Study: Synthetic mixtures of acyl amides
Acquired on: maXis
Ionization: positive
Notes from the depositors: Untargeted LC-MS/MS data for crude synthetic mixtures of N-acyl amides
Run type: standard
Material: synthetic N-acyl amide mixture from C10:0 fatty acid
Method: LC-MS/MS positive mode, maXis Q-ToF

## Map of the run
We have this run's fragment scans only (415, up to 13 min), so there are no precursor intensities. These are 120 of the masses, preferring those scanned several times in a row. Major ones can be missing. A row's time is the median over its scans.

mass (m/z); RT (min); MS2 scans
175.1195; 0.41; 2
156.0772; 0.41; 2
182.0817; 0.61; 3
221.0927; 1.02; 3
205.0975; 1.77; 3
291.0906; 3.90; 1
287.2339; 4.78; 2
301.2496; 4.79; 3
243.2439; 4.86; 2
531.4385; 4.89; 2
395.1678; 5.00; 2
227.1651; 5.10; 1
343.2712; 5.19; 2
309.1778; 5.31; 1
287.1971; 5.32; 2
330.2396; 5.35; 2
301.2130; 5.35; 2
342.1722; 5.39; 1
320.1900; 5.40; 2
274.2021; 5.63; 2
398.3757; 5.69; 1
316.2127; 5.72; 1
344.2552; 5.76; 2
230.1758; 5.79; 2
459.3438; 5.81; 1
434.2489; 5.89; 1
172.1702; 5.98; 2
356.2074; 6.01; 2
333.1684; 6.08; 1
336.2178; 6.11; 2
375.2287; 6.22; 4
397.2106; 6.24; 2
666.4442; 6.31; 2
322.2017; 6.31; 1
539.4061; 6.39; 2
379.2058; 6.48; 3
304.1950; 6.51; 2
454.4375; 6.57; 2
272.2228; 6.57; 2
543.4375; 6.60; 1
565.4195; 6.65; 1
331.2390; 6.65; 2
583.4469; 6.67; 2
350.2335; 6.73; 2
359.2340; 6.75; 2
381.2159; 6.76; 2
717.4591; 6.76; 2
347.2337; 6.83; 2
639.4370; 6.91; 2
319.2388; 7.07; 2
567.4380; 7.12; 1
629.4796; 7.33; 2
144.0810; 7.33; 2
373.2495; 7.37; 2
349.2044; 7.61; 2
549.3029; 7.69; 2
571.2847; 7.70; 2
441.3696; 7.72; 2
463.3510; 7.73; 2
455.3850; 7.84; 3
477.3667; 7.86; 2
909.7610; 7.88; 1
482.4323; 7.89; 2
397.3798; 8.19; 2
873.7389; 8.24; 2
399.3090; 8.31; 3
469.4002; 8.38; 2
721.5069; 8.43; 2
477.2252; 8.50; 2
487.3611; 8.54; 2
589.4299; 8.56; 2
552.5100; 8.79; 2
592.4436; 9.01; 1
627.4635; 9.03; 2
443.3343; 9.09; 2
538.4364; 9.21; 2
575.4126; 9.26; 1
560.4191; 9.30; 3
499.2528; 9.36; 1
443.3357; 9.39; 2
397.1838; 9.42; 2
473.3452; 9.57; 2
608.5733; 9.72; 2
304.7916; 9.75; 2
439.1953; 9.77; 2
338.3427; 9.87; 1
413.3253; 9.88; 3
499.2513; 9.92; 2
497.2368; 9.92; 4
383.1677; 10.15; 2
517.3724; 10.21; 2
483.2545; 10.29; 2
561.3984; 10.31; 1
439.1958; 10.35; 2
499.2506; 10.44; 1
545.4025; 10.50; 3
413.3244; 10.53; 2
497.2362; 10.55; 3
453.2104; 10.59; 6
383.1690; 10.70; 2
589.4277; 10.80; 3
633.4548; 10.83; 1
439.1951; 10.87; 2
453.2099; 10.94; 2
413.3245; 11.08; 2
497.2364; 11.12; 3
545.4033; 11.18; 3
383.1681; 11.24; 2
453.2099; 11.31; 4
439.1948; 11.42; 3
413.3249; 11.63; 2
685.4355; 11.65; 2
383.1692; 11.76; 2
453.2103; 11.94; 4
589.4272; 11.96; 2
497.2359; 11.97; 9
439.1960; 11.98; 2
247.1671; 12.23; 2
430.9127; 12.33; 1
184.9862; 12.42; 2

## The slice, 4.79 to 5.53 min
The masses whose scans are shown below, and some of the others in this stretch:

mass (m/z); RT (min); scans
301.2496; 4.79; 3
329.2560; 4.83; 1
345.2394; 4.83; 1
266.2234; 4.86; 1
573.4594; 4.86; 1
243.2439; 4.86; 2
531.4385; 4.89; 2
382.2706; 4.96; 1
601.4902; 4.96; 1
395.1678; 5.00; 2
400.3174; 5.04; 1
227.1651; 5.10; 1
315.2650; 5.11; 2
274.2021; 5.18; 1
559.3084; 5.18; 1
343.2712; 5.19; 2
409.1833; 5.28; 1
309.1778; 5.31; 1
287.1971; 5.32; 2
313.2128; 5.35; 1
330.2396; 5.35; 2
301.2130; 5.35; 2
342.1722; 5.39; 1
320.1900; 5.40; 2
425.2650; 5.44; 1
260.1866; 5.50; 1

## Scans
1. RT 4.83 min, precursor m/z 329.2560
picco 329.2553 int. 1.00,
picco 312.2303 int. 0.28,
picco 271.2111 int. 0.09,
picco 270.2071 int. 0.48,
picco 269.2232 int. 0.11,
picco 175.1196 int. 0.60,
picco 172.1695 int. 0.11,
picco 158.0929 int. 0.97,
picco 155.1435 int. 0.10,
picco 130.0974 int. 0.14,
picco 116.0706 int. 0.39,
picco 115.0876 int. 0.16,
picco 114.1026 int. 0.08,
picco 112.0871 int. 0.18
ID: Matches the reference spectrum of C10:0 N-Acyl Arginine. Formula C16H32N4O3, ion [M+H]+, structure C(CCCCCC)CCC(=O)NC(CCCN=C(N)N)C(=O)O.
Assigned peaks: 329.2553 C16H33N4O3+ precursor; 270.2071 C15H28NO3+ loss of CH5N3; 269.2232 C15H29N2O2+ loss of CH4N2O; 175.1196 C6H15N4O2+; 172.1695 C10H22NO+; 158.0929 C6H12N3O2+; 155.1435 C10H19O+; 130.0974 C5H12N3O+; 116.0706 C5H10NO2+; 115.0876 C5H11N2O+; 114.1026 C5H12N3+; 112.0871 C5H10N3+

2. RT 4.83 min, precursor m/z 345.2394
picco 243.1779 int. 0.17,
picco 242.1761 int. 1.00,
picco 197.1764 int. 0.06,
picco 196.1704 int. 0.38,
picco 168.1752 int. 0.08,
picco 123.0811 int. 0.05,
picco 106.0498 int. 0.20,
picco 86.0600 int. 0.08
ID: Ion formula probably C17H33N2O5+. Likely class: Carboxylic acids and derivatives.
Assigned peaks: 242.1761 C13H24NO3+; 196.1704 C12H22NO+; 168.1752 C11H22N+; 123.0811 C8H11O+; 106.0498 C3H8NO3+; 86.0600 C4H8NO+

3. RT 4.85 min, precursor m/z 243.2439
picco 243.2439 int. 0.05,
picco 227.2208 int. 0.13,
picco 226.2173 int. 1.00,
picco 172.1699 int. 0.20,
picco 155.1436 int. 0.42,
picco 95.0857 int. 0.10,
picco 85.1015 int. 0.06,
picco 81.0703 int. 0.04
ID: Ion formula C14H31N2O+; adduct and structure open. Likely class: Fatty Acyls.
Assigned peaks: 243.2439 C14H31N2O+ precursor; 226.2173 C14H28NO+ loss of NH3; 172.1699 C10H22NO+ loss of C4H9N; 155.1436 C10H19O+ loss of C4H12N2; 95.0857 C7H11+; 85.1015 C6H13+; 81.0703 C6H9+

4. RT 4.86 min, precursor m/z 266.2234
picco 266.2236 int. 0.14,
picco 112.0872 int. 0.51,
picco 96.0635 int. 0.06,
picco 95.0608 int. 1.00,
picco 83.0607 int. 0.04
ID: Ion formula C15H28N3O+; adduct and structure open. Likely class: Fatty Acyls.
Assigned peaks: 266.2236 C15H28N3O+ precursor; 112.0872 C5H10N3+; 95.0608 C5H7N2+; 83.0607 C4H7N2+

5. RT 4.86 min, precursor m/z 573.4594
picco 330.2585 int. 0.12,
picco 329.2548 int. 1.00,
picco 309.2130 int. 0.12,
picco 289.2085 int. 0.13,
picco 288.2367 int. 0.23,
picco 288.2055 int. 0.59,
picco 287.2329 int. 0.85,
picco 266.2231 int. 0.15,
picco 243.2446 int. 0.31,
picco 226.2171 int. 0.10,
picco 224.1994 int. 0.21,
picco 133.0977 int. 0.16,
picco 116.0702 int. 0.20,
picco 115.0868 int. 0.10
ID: C30H61N4O6+; most likely C15H30N2O3 as [2M+H]+. No structure assigned. Another ion of the same compound would help confirm this.
Assigned peaks: 329.2548 C16H33N4O3+; 309.2130 C12H29N4O5+; 287.2329 C15H31N2O3+; 266.2231 C15H28N3O+; 243.2446 C14H31N2O+; 226.2171 C14H28NO+; 133.0977 C5H13N2O2+; 116.0702 C5H10NO2+; 115.0868 C5H11N2O+

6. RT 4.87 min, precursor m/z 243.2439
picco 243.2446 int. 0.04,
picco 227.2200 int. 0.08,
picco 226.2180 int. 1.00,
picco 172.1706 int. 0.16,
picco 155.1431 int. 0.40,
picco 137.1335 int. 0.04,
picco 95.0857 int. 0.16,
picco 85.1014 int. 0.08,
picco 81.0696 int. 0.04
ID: Ion formula C14H31N2O+; adduct and structure open.
Assigned peaks: 243.2446 C14H31N2O+ precursor; 226.2180 C14H28NO+ loss of NH3; 172.1706 C10H22NO+ loss of C4H9N; 155.1431 C10H19O+ loss of C4H12N2; 95.0857 C7H11+; 85.1014 C6H13+; 81.0696 C6H9+

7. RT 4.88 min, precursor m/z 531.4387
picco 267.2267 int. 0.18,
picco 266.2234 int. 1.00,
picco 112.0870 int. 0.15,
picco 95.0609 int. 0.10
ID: Ion formula C30H55N6O2+; adduct and structure open. Likely class: Fatty Acyls.
Assigned peaks: 266.2234 C15H28N3O+; 112.0870 C5H10N3+; 95.0609 C5H7N2+

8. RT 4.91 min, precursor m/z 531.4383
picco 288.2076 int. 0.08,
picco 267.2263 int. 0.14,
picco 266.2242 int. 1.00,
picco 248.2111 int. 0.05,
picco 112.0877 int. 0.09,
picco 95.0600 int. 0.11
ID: Ion formula C30H55N6O2+; adduct and structure open. Likely class: Fatty Acyls.
Assigned peaks: 288.2076 C17H26N3O+; 266.2242 C15H28N3O+; 112.0877 C5H10N3+; 95.0600 C5H7N2+

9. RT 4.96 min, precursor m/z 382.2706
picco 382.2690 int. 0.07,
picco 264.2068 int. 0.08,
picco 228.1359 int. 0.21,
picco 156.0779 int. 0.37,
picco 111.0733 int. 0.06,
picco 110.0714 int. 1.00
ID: C20H36N3O4+; most likely C20H35N3O4 as [M+H]+. No structure assigned. Likely class: Carboxylic acids and derivatives.
Assigned peaks: 382.2690 C20H36N3O4+ precursor; 264.2068 C15H26N3O+; 156.0779 C6H10N3O2+; 110.0714 C5H8N3+

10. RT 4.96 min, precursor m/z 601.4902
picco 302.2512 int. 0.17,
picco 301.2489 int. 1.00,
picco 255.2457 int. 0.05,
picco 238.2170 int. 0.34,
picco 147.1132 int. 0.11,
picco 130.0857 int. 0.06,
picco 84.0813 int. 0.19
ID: Ion formula probably C32H65N4O6+.
Assigned peaks: 301.2489 C16H33N2O3+; 238.2170 C15H28NO+; 147.1132 C6H15N2O2+; 130.0857 C6H12NO2+; 84.0813 C5H10N+

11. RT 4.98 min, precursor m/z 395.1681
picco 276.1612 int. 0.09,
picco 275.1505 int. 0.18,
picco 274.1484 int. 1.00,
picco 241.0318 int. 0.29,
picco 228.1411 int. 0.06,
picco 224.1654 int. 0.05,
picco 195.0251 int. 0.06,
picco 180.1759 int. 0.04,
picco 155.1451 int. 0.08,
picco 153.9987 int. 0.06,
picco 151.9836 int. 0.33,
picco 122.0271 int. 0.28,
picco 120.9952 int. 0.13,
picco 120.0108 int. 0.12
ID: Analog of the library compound (CCCCCC(C)NC(CSSCC(N)C(=O)O)C(=O)O); mass difference +56.0262, +C3H4O. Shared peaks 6, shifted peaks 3. Likely C16H30N2O5S2, observed as [M+H]+. The link is tentative.
Assigned peaks: 274.1484 C13H24NO3S+; 241.0318 C6H13N2O4S2+; 153.9987 C3H8NO2S2+; 151.9836 C3H6NO2S2+; 122.0271 C3H8NO2S+; 120.0108 C3H6NO2S+

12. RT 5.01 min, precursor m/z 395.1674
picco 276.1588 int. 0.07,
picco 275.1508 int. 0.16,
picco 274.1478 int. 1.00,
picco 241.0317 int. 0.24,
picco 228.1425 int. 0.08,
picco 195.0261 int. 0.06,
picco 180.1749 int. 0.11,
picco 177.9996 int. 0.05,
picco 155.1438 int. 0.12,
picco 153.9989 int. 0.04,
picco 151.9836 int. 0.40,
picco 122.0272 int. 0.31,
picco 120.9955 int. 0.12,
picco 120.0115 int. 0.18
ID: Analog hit: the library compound | CCCCCC(C)NC(CSSCC(N)C(=O)O)C(=O)O | [M+H]+ | delta +56.0262 | +C3H4O. (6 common, 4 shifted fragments) That gives C16H30N2O5S2 ([M+H]+). The link is tentative.
Assigned peaks: 274.1478 C13H24NO3S+; 241.0317 C6H13N2O4S2+; 228.1425 C12H22NOS+; 177.9996 C5H8NO2S2+; 153.9989 C3H8NO2S2+; 151.9836 C3H6NO2S2+; 122.0272 C3H8NO2S+; 120.0115 C3H6NO2S+

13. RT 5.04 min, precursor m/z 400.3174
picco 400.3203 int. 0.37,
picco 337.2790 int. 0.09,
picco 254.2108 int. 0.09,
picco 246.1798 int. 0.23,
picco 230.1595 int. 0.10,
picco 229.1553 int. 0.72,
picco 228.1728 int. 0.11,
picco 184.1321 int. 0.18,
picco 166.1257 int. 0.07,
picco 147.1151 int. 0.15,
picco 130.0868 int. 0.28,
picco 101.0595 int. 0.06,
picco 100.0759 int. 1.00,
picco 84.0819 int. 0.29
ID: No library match. Formula candidates: C21H42N3O4+ 0.11. Low-mass fragments fit 130.0868 C6H12NO2+, 100.0759 C5H10NO+.

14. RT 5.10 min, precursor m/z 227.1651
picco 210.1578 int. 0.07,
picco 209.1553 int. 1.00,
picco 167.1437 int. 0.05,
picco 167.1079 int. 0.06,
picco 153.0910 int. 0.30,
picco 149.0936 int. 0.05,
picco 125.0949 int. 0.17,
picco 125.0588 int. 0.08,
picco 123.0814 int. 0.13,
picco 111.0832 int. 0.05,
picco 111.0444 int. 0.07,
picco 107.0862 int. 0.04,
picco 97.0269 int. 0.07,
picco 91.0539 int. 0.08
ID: Ion formula probably C13H23O3+. Another ion of the same compound would help confirm this.

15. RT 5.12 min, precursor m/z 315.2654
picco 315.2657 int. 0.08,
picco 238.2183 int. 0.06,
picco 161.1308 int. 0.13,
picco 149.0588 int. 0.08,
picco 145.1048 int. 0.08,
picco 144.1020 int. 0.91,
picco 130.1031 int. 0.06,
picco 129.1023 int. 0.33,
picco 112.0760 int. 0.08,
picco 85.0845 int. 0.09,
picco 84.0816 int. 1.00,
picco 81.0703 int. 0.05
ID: C17H35N2O3+; most likely C17H34N2O3 as [M+H]+. No structure assigned. Likely class: Carboxylic acids and derivatives.
Candidates for C17H34N2O3 [M+H]+, with the chance of each: 0.14 methyl (2S)-6-amino-2-(decanoylamino)hexanoate, CCCCCCCCCC(=O)NC(CCCCN)C(=O)OC (in silico); 0.86 other
Assigned peaks: 315.2657 C17H35N2O3+ precursor; 144.1020 C7H14NO2+; 129.1023 C6H13N2O+; 112.0760 C6H10NO+; 84.0816 C5H10N+; 81.0703 C6H9+

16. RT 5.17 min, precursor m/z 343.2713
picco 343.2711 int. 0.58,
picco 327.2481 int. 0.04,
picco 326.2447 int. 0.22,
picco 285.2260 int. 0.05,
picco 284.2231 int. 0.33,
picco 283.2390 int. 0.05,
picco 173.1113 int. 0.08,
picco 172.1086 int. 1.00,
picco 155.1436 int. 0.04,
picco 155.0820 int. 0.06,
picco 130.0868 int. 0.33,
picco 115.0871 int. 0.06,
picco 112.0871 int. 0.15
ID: [M+H]+ of C17H34N4O3; best candidate, uncertain: CCCCCCCCCC(=O)NC(CCCN=C(N)N)C(=O)OC. Likely class: Carboxylic acids and derivatives.
Candidates for C17H34N4O3 [M+H]+, with the chance of each: 0.66 CCCCCCCCCC(=O)NC(CCCN=C(N)N)C(=O)OC; 0.34 other
Assigned peaks: 343.2711 C17H35N4O3+ precursor; 326.2447 C17H32N3O3+ loss of NH3; 284.2231 C16H30NO3+ loss of CH5N3; 283.2390 C16H31N2O2+ loss of CH4N2O; 172.1086 C7H14N3O2+; 155.1436 C10H19O+; 155.0820 C7H11N2O2+; 130.0868 C6H12NO2+; 115.0871 C5H11N2O+; 112.0871 C5H10N3+

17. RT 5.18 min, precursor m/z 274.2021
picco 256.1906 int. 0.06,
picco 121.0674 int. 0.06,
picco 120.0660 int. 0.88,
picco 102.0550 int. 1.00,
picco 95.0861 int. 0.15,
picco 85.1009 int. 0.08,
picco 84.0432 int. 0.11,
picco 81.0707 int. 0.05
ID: C14H28NO4+; most likely C14H27NO4 as [M+H]+. No structure assigned.
Assigned peaks: 256.1906 C14H26NO3+ loss of H2O; 120.0660 C4H10NO3+; 102.0550 C4H8NO2+; 95.0861 C7H11+; 85.1009 C6H13+; 81.0707 C6H9+

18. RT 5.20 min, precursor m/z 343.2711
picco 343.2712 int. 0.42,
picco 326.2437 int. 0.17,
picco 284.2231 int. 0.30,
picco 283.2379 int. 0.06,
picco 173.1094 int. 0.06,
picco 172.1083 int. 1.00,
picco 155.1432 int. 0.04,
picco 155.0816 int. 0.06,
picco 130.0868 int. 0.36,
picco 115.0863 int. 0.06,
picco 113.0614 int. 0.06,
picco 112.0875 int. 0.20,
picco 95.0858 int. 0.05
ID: [M+H]+ of C17H34N4O3; best candidate, uncertain: CCCCCCCCCC(=O)NC(CCCN=C(N)N)C(=O)OC. Likely class: Carboxylic acids and derivatives.
Candidates for C17H34N4O3 [M+H]+, with the chance of each: 0.66 CCCCCCCCCC(=O)NC(CCCN=C(N)N)C(=O)OC; 0.34 other
Assigned peaks: 343.2712 C17H35N4O3+ precursor; 326.2437 C17H32N3O3+ loss of NH3; 284.2231 C16H30NO3+ loss of CH5N3; 283.2379 C16H31N2O2+ loss of CH4N2O; 172.1083 C7H14N3O2+; 155.1432 C10H19O+; 155.0816 C7H11N2O2+; 130.0868 C6H12NO2+; 115.0863 C5H11N2O+; 112.0875 C5H10N3+; 95.0858 C7H11+

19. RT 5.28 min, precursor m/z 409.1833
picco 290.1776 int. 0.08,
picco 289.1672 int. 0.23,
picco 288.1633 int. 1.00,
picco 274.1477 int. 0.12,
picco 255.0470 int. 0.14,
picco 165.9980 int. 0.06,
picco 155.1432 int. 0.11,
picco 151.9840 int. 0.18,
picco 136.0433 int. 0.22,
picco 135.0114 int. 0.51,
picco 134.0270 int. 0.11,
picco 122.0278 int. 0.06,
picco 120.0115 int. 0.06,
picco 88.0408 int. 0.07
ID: C17H33N2O5S2+; most likely C17H32N2O5S2 as [M+H]+. No structure assigned. Likely class: Carboxylic acids and derivatives.
Candidates for C17H32N2O5S2 [M+H]+, with the chance of each: 0.19 CCCCCCCCCC(=O)NC(CSSCC(N)C(=O)O)C(=O)OC (in silico); 0.09 CCCCCCCCCCC(=O)NC(CSSCC(N)C(=O)O)C(=O)O; 0.72 other
Assigned peaks: 288.1633 C14H26NO3S+; 274.1477 C13H24NO3S+; 255.0470 C7H15N2O4S2+; 155.1432 C10H19O+; 151.9840 C3H6NO2S2+; 136.0433 C4H10NO2S+; 135.0114 C4H7O3S+; 134.0270 C4H8NO2S+; 122.0278 C3H8NO2S+; 120.0115 C3H6NO2S+

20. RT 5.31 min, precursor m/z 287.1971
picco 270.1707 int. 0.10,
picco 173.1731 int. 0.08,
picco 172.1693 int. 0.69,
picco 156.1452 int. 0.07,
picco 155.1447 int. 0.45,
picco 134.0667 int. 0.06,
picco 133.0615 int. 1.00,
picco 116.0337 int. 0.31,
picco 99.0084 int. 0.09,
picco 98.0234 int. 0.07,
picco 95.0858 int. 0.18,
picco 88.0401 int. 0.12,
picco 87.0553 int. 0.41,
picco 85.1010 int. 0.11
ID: C14H27N2O4+; most likely C14H26N2O4 as [M+H]+. No structure assigned. Likely class: Carboxylic acids and derivatives.
Candidates for C14H26N2O4 [M+H]+, with the chance of each: 0.11 Asn-C10:0, CCCCCCCCCC(=O)NC(CC(N)=O)C(=O)O (in silico); 0.03 2-amino-4-(decanoylamino)-4-oxobutanoic acid, CCCCCCCCCC(=O)NC(=O)CC(N)C(=O)O; 0.86 other
Assigned peaks: 270.1707 C14H24NO4+ loss of NH3; 172.1693 C10H22NO+; 133.0615 C4H9N2O3+; 116.0337 C4H6NO3+; 99.0084 C4H3O3+; 98.0234 C4H4NO2+; 95.0858 C7H11+; 88.0401 C3H6NO2+; 87.0553 C3H7N2O+; 85.1010 C6H13+

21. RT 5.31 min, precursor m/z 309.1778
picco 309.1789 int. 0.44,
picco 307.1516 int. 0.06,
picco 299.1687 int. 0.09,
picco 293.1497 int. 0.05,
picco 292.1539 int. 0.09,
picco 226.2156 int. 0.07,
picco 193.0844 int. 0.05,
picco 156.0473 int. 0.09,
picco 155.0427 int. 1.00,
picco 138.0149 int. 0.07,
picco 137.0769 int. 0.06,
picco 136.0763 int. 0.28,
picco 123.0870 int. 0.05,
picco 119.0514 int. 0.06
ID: C14H26N2NaO4+; most likely C14H26N2O4 as [M+Na]+. No structure assigned. Likely class: Carboxylic acids and derivatives. Another ion of the same compound would help confirm this.
Assigned peaks: 309.1789 C14H26N2NaO4+ precursor; 292.1539 C14H23NNaO4+ loss of NH3; 193.0844 C9H14NaO3+; 155.0427 C4H8N2NaO3+; 136.0763 C8H10NO+

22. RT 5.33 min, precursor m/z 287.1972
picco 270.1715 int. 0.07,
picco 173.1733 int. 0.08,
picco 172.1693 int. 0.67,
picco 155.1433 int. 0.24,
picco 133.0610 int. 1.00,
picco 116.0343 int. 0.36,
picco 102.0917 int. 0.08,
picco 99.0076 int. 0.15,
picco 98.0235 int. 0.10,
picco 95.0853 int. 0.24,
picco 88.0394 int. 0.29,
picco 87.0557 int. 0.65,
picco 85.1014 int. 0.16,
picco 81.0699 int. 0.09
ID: C14H27N2O4+; most likely C14H26N2O4 as [M+H]+. No structure assigned. Likely class: Carboxylic acids and derivatives.
Candidates for C14H26N2O4 [M+H]+, with the chance of each: 0.11 Asn-C10:0, CCCCCCCCCC(=O)NC(CC(N)=O)C(=O)O (in silico); 0.03 2-amino-4-(decanoylamino)-4-oxobutanoic acid, CCCCCCCCCC(=O)NC(=O)CC(N)C(=O)O; 0.86 other
Assigned peaks: 270.1715 C14H24NO4+ loss of NH3; 172.1693 C10H22NO+; 155.1433 C10H19O+; 133.0610 C4H9N2O3+; 116.0343 C4H6NO3+; 102.0917 C5H12NO+; 99.0076 C4H3O3+; 98.0235 C4H4NO2+; 95.0853 C7H11+; 88.0394 C3H6NO2+; 87.0557 C3H7N2O+; 85.1014 C6H13+; 81.0699 C6H9+

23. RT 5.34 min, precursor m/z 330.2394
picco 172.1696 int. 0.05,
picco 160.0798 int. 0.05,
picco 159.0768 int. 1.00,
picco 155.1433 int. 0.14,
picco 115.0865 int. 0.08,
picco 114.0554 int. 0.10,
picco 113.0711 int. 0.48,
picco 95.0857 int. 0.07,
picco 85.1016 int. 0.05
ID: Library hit: CCCCCCCCCC(=O)NC(CCCNC(N)=O)C(=O)O; C16H31N3O4; [M+H]+.
Assigned peaks: 172.1696 C10H22NO+; 159.0768 C6H11N2O3+; 155.1433 C10H19O+; 115.0865 C5H11N2O+; 114.0554 C5H8NO2+; 113.0711 C5H9N2O+; 95.0857 C7H11+; 85.1016 C6H13+

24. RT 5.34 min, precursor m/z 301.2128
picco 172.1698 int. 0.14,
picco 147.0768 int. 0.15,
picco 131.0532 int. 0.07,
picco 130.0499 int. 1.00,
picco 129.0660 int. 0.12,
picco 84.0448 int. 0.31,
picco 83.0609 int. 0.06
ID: [M+H]+ of Gln-C10:0 (C15H28N2O4); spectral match. O=C(CCCCCCCCC)NC(CCC(N)=O)C(=O)O.
Assigned peaks: 172.1698 C10H22NO+; 147.0768 C5H11N2O3+; 130.0499 C5H8NO3+; 129.0660 C5H9N2O2+; 84.0448 C4H6NO+; 83.0609 C4H7N2+

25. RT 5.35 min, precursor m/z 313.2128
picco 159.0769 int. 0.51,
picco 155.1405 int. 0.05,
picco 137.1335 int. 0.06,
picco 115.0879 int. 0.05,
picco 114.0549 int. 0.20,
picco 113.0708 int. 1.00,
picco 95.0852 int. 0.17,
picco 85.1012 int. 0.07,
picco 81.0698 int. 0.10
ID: Elutes with scan 23, and together they fit one molecule, C16H31N3O4, as [M+H]+ there and [M+H-NH3]+ here. The ion is then C16H29N2O4+.
Assigned peaks: 159.0769 C6H11N2O3+; 137.1335 C10H17+; 114.0549 C5H8NO2+; 113.0708 C5H9N2O+; 95.0852 C7H11+; 85.1012 C6H13+; 81.0698 C6H9+

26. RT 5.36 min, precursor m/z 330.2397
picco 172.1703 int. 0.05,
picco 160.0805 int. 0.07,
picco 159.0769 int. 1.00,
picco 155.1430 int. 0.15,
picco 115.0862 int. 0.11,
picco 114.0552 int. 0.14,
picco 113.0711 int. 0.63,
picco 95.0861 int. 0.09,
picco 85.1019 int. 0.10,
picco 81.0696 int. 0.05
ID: [M+H]+ of C16H31N3O4; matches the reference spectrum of C(=O)(O)C(CCCNC(N)=O)NC(=O)CCCCCCCCC.
Assigned peaks: 172.1703 C10H22NO+; 159.0769 C6H11N2O3+; 155.1430 C10H19O+; 115.0862 C5H11N2O+; 114.0552 C5H8NO2+; 113.0711 C5H9N2O+; 95.0861 C7H11+; 85.1019 C6H13+; 81.0696 C6H9+

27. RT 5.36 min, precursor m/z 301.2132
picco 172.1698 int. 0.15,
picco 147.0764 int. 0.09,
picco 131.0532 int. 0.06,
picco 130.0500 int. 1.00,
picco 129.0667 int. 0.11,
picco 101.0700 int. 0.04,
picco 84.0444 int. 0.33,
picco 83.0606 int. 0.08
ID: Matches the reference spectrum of Gln-C10:0. Formula C15H28N2O4, ion [M+H]+, structure CCCCCCCCCC(=O)NC(CCC(N)=O)C(=O)O.
Assigned peaks: 172.1698 C10H22NO+; 147.0764 C5H11N2O3+; 130.0500 C5H8NO3+; 129.0667 C5H9N2O2+; 84.0444 C4H6NO+; 83.0606 C4H7N2+

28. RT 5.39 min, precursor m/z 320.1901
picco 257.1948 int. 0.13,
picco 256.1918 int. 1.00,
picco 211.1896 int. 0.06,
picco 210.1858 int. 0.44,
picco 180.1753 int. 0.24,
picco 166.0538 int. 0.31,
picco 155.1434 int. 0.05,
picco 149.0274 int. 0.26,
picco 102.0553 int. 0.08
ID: C15H30NO4S+; most likely C15H29NO4S as [M+H]+. No structure assigned. Likely class: Carboxylic acids and derivatives.
Candidates for C15H29NO4S [M+H]+, with the chance of each: 0.16 2-(decanoylamino)-4-methylsulfinylbutanoic acid, CCCCCCCCCC(=O)NC(CCS(C)=O)C(=O)O (in silico); 0.84 other
Assigned peaks: 256.1918 C14H26NO3+ loss of CH4OS; 210.1858 C13H24NO+; 180.1753 C12H22N+; 166.0538 C5H12NO3S+; 155.1434 C10H19O+; 149.0274 C5H9O3S+; 102.0553 C4H8NO2+

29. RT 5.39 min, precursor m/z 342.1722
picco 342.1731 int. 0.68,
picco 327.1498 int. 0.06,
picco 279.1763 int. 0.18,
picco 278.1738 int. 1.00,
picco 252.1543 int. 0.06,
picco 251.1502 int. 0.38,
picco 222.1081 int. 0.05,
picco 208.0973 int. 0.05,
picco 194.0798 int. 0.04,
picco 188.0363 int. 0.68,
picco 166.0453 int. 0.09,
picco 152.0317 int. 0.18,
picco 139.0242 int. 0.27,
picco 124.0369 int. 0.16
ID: Elutes with scan 28, and the two masses fit one molecule, C15H29NO4S, as [M+H]+ there and [M+Na]+ here. That would make the ion C15H29NNaO4S+.
Assigned peaks: 342.1731 C15H29NNaO4S+ precursor; 278.1738 C14H25NNaO3+ loss of CH4OS; 194.0798 C8H13NNaO3+; 188.0363 C5H11NNaO3S+; 152.0317 C5H7NNaO3+; 124.0369 C4H7NNaO2+

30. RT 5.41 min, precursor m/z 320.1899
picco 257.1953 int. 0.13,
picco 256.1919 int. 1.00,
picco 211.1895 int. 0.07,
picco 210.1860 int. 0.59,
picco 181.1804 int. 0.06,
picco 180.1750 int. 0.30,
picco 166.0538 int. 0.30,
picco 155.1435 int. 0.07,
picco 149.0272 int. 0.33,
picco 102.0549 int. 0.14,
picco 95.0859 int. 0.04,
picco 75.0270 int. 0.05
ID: C15H30NO4S+; most likely C15H29NO4S as [M+H]+. No structure assigned. Likely class: Carboxylic acids and derivatives.
Candidates for C15H29NO4S [M+H]+, with the chance of each: 0.16 2-(decanoylamino)-4-methylsulfinylbutanoic acid, CCCCCCCCCC(=O)NC(CCS(C)=O)C(=O)O (in silico); 0.84 other
Assigned peaks: 256.1919 C14H26NO3+ loss of CH4OS; 210.1860 C13H24NO+; 180.1750 C12H22N+; 166.0538 C5H12NO3S+; 155.1435 C10H19O+; 149.0272 C5H9O3S+; 102.0549 C4H8NO2+; 95.0859 C7H11+; 75.0270 C3H7S+

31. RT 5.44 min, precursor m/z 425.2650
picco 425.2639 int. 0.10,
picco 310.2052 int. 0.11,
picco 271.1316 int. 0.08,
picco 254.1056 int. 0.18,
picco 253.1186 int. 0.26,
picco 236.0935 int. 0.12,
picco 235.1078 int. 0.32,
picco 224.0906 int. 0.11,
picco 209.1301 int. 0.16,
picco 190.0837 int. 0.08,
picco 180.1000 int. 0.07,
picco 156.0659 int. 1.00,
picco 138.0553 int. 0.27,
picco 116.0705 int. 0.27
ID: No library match. Formula candidates: C22H37N2O6+ 0.48. Low-mass fragments fit 156.0659 C7H10NO3+, 138.0553 C7H8NO2+, 116.0705 C5H10NO2+.

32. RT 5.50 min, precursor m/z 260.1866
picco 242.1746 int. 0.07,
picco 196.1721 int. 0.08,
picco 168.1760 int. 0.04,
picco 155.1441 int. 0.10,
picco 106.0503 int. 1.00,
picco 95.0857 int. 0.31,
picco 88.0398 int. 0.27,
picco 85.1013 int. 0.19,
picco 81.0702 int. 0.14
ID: [M+H]+, C13H25NO4, CCCCCCCCCC(=O)NC(CO)C(=O)O, Ser-C10:0 [level 2].
Assigned peaks: 168.1760 C11H22N+ loss of C2H4O4; 155.1441 C10H19O+; 106.0503 C3H8NO3+; 95.0857 C7H11+; 88.0398 C3H6NO2+; 85.1013 C6H13+; 81.0702 C6H9+

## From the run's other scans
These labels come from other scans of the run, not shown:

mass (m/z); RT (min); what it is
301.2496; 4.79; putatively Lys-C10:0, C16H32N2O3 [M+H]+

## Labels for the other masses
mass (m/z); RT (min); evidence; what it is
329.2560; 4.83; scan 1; putatively C10:0 N-Acyl Arginine, C16H32N4O3 [M+H]+
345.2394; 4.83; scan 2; tentatively C17H33N2O5+
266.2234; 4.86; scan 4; C15H28N3O+
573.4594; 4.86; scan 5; probably C15H30N2O3 [2M+H]+
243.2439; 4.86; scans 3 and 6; C14H31N2O+
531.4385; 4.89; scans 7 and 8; C30H55N6O2+
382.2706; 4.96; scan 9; probably C20H35N3O4 [M+H]+
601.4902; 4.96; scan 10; tentatively C32H65N4O6+
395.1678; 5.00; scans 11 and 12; probably C16H30N2O5S2 [M+H]+
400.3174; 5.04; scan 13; unknown
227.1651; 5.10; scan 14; tentatively C13H23O3+
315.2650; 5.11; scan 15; probably C17H34N2O3 [M+H]+
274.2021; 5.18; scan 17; probably C14H27NO4 [M+H]+
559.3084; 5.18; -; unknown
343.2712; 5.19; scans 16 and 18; tentatively CCCCCCCCCC(=O)NC(CCCN=C(N)N)C(=O)OC, C17H34N4O3 [M+H]+
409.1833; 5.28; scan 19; probably C17H32N2O5S2 [M+H]+
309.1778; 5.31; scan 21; probably C14H26N2O4 [M+Na]+
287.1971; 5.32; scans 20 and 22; probably C14H26N2O4 [M+H]+
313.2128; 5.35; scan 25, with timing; probably [M+H-NH3]+ of the molecule that gives 330.2396 (putatively CCCCCCCCCC(=O)NC(CCCNC(N)=O)C(=O)O)
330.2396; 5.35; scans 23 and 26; putatively CCCCCCCCCC(=O)NC(CCCNC(N)=O)C(=O)O, C16H31N3O4 [M+H]+
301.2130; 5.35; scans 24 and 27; putatively Gln-C10:0, C15H28N2O4 [M+H]+
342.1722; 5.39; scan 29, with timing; probably [M+Na]+ of the molecule that gives 320.1900 (C15H29NO4S)
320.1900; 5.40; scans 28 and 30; probably C15H29NO4S [M+H]+
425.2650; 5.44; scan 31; unknown
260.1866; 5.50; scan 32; putatively Ser-C10:0, C13H25NO4 [M+H]+

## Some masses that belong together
- At 5.35 min, 2 masses probably come from one molecule, putatively CCCCCCCCCC(=O)NC(CCCNC(N)=O)C(=O)O (C16H31N3O4): 330.2396 [M+H]+ and 313.2128 [M+H-NH3]+.
- At 5.40 min, 2 masses probably come from one molecule, C15H29NO4S: 320.1900 [M+H]+ and 342.1722 [M+Na]+.